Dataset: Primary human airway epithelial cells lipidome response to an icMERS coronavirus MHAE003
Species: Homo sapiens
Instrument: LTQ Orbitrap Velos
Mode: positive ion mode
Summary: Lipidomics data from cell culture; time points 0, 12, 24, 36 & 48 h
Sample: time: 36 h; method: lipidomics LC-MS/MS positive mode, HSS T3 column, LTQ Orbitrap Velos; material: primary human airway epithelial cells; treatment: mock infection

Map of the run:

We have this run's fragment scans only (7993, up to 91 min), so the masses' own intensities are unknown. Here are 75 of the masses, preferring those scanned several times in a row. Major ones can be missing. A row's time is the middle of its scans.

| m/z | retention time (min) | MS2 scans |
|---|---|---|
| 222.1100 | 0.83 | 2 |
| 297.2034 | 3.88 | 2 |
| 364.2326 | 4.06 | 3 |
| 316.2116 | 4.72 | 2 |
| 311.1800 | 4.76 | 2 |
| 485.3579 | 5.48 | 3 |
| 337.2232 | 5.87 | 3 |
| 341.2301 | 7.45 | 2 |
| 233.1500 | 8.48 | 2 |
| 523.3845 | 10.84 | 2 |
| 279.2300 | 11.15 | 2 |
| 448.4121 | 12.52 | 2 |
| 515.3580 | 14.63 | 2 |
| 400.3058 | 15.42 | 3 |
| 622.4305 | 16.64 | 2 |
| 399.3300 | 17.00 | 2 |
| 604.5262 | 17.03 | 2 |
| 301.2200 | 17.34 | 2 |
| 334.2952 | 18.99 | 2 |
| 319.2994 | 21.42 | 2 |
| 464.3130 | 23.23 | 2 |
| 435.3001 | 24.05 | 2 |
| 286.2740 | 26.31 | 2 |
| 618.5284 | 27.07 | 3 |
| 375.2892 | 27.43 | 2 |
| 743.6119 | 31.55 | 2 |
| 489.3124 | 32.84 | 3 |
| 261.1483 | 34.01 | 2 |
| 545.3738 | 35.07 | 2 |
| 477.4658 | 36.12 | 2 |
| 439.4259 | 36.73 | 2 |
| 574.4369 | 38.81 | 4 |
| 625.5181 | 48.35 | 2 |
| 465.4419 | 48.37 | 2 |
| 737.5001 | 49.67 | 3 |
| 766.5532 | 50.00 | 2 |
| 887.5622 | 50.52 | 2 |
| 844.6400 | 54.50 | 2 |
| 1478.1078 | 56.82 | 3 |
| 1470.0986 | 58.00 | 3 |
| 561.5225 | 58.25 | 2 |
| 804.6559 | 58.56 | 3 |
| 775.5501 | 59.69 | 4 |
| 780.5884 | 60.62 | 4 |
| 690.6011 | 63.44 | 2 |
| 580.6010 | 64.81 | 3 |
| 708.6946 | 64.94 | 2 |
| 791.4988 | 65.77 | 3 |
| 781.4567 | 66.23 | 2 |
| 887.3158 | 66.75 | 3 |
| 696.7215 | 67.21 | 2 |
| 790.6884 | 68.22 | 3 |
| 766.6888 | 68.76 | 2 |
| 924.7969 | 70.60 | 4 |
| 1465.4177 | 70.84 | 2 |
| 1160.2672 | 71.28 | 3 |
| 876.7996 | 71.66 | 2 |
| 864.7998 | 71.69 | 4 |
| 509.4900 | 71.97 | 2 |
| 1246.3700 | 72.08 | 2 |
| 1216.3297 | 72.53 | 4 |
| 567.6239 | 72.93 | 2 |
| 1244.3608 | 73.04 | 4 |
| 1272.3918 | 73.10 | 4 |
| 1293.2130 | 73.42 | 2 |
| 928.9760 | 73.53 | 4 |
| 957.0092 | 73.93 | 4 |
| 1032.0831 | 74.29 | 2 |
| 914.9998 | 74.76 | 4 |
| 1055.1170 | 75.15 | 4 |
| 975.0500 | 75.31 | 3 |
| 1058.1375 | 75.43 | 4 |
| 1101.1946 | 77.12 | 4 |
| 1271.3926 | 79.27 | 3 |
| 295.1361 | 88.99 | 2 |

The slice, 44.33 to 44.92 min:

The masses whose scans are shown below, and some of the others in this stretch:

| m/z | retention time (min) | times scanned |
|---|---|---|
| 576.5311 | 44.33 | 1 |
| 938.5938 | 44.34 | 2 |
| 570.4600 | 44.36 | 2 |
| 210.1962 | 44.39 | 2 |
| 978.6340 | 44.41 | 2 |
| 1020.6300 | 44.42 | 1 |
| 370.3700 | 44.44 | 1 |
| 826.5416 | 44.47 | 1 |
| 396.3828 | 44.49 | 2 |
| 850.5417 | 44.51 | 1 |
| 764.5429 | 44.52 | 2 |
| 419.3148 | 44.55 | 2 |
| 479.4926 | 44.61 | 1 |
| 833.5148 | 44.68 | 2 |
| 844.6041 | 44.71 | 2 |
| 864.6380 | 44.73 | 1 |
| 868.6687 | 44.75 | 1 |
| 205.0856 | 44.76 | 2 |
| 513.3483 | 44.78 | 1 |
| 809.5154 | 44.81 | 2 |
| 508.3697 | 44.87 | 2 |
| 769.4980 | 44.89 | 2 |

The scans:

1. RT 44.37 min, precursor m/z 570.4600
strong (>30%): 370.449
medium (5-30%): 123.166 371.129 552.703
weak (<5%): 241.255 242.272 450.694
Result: Best ion formula, uncertain: C33H62NO6+. What was isolated is the M+2 isotope of that ion.

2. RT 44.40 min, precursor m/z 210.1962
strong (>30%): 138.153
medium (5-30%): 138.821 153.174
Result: Ion formula C12H24N3+; adduct and structure open. A better scan would help confirm this. Some main peaks are unassigned, so the spectrum may be mixed.

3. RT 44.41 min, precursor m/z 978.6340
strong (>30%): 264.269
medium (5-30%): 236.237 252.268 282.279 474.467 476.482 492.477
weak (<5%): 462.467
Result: C50H92NO17+; most likely C50H93NO18 as [M+H-H2O]+. No structure assigned. Class: Sphingolipids.
Possible structures for C50H93NO18 [M+H-H2O]+ (probability): CCCCCCCCCCCCCC=CC(O)C(COC1OC(CO)C(OC2OC(CO)C(OC3OC(CO)C(O)C(O)C3O)C(O)C2O)C(O)C1O)NC(=O)CCCCCCCCCCCCC: 0.24; iGb3Cer d18:1/14:0, CCCCCCCCCCCCCC=CC(O)C(COC1OC(CO)C(OC2OC(CO)C(O)C(OC3OC(CO)C(O)C(O)C3O)C2O)C(O)C1O)NC(=O)CCCCCCCCCCCCC: 0.14; not listed: 0.62
Assigned peaks: 492.477 C32H62NO2+; 476.482 C32H62NO+; 474.467 C32H60NO+; 282.279 C18H36NO+; 264.269 C18H34N+; 252.268 C17H34N+; 236.237 C16H30N+

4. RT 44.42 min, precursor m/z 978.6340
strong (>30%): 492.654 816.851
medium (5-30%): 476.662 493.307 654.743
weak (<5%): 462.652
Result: Ion formula C50H92NO17+; adduct and structure open. A better scan would help confirm this. Some main peaks are unassigned, so the spectrum may be mixed.

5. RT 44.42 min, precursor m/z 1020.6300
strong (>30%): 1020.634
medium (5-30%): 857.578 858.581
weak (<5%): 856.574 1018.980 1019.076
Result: Best ion formula, uncertain: C50H93NNaO18+. What was isolated is the M+2 isotope of that ion.

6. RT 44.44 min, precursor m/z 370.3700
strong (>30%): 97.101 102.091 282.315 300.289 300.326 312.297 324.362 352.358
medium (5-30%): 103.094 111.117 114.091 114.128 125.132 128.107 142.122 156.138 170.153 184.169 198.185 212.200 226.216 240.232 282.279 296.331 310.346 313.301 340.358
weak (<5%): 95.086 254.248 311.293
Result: Mass differences fit H2O to 352.358. Tentative formulas, best first: C23H48NO2+ 0.69. If right, neutral C23H47NO2, [M+H]+. Under C23H48NO2+: assigned product ions: 352.358 C23H46NO+, 340.358 C22H46NO+, 324.362 C22H46N+, 311.293 C20H39O2+, 310.346 C21H44N+, 300.326 C19H42NO+, 300.289 C18H38NO2+, 296.331 C20H42N+, 282.315 C19H40N+, 282.279 C18H36NO+, 240.232 C15H30NO+, 226.216 C14H28NO+, 212.200 C13H26NO+, 198.185 C12H24NO+, 184.169 C11H22NO+, 170.153 C10H20NO+, 156.138 C9H18NO+, 142.122 C8H16NO+, 128.107 C7H14NO+, 125.132 C9H17+, 114.128 C7H16N+, 114.091 C6H12NO+, 111.117 C8H15+, 102.091 C5H12NO+, 97.101 C7H13+.

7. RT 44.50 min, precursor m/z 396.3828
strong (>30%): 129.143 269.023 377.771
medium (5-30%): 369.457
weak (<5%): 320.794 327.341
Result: Best ion formula, uncertain: C25H50NO2+. A better scan would help confirm this. Some main peaks are unassigned, so the spectrum may be mixed.

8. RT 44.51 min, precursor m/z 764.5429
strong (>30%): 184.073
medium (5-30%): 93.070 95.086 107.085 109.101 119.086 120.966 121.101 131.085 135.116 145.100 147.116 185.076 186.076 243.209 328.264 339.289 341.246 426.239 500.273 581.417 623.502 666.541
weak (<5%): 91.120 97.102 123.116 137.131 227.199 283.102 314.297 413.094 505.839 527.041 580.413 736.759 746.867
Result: Best ion formula, uncertain: C40H79NO10P+.
Assigned peaks: 666.541 C36H77NO7P+ loss of C4H2O3; 623.502 C34H72O7P+ loss of C6H7NO3; 581.417 C30H62O8P+ loss of C10H17NO2; 339.289 C21H39O3+; 328.264 C22H34NO+; 243.209 C18H27+; 227.199 C14H27O2+; 184.073 C5H15NO4P+; 147.116 C11H15+; 145.100 C11H13+; 135.116 C10H15+; 131.085 C10H11+; 123.116 C9H15+; 121.101 C9H13+; 119.086 C9H11+; 109.101 C8H13+; 107.085 C8H11+; 97.102 C7H13+; 95.086 C7H11+; 93.070 C7H9+

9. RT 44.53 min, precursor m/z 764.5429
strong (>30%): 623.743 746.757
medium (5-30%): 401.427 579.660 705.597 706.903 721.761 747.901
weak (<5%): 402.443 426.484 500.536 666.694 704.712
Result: Best ion formula, uncertain: C40H79NO10P+. Some main peaks are unassigned, so the spectrum may be mixed.

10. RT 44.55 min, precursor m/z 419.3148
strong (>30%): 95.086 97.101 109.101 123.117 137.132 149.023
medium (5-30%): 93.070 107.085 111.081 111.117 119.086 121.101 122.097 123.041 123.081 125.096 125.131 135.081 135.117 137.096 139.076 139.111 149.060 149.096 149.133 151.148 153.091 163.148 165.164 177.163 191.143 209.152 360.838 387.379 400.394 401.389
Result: Ion formula C26H43O4+; adduct and structure open.
Assigned peaks: 209.152 C13H21O2+; 191.143 C13H19O+; 177.163 C13H21+; 165.164 C12H21+; 163.148 C12H19+; 153.091 C9H13O2+; 151.148 C11H19+; 149.133 C11H17+; 149.096 C10H13O+; 149.060 C9H9O2+; 149.023 C8H5O3+; 139.111 C9H15O+; 139.076 C8H11O2+; 137.132 C10H17+; 137.096 C9H13O+; 135.117 C10H15+; 135.081 C9H11O+; 125.131 C9H17+; 125.096 C8H13O+; 123.117 C9H15+; 123.081 C8H11O+; 121.101 C9H13+; 119.086 C9H11+; 111.117 C8H15+; 111.081 C7H11O+; 109.101 C8H13+; 107.085 C8H11+; 97.101 C7H13+; 95.086 C7H11+; 93.070 C7H9+

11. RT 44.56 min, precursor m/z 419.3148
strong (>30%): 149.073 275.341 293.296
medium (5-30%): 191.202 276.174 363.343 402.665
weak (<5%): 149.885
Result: Ion formula C26H43O4+; adduct and structure open. A better scan would help confirm this. Some main peaks are unassigned, so the spectrum may be mixed.

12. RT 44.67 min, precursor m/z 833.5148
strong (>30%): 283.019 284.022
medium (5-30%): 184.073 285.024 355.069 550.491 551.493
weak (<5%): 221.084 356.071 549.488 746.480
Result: Best ion formula, uncertain: C41H79NaO13P+.
Assigned peaks: 283.019 C6H13NaO9P+

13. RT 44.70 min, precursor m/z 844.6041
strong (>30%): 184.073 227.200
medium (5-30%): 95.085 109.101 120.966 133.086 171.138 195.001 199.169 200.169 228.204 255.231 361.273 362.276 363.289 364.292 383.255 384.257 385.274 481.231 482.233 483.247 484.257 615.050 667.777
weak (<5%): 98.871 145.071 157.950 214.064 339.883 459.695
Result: A weak lead: PS 40:2, C46H86NO10P, [M+H]+.
Assigned peaks: 363.289 C23H39O3+; 361.273 C23H37O3+; 255.231 C16H31O2+; 227.200 C14H27O2+; 199.169 C12H23O2+; 184.073 C5H15NO4P+; 171.138 C10H19O2+; 109.101 C8H13+; 95.085 C7H11+

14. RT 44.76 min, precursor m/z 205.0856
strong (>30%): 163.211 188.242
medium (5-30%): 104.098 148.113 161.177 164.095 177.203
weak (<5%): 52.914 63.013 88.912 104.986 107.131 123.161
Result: Best ion formula, uncertain: C12H13O3+. A better scan would help confirm this. Some main peaks are unassigned, so the spectrum may be mixed.

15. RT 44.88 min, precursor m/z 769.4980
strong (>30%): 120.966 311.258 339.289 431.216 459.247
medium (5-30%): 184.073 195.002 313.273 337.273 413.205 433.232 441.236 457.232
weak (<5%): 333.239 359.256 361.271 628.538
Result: Best ion formula, uncertain: C40H75NaO10P+. Class: Glycerophospholipids.
Assigned peaks: 313.273 C19H37O3+; 195.002 C3H9NaO6P+

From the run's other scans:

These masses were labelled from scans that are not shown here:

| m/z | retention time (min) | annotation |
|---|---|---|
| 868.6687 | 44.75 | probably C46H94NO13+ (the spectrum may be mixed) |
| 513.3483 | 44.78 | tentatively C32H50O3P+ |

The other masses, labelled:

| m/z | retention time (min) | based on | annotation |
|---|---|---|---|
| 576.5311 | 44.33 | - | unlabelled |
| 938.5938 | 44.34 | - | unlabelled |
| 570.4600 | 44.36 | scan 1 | perhaps an isotope peak of C33H62NO6+ |
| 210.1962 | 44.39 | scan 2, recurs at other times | probably C12H24N3+ (the spectrum may be mixed) (perhaps background, or a peak's tail) |
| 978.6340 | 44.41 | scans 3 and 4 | probably C50H93NO18 [M+H-H2O]+ |
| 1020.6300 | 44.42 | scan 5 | perhaps an isotope peak of C50H93NNaO18+ |
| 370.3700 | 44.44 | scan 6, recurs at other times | unlabelled (perhaps background, or a peak's tail) |
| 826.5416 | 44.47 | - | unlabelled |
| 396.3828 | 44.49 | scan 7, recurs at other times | tentatively C25H50NO2+ (the spectrum may be mixed) (perhaps background, or a peak's tail) |
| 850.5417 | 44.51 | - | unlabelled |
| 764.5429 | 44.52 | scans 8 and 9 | tentatively C40H79NO10P+ |
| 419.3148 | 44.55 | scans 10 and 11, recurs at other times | C26H43O4+ (perhaps background, or a peak's tail) |
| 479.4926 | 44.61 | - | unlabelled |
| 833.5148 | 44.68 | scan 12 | tentatively C41H79NaO13P+ |
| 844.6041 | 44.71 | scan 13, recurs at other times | tentatively PS 40:2, C46H86NO10P [M+H]+ (perhaps background, or a peak's tail) |
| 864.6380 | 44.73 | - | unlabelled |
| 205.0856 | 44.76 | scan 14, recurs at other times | tentatively C12H13O3+ (the spectrum may be mixed) (perhaps background, or a peak's tail) |
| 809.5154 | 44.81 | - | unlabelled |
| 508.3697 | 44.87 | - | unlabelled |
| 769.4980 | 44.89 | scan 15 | tentatively C40H75NaO10P+ |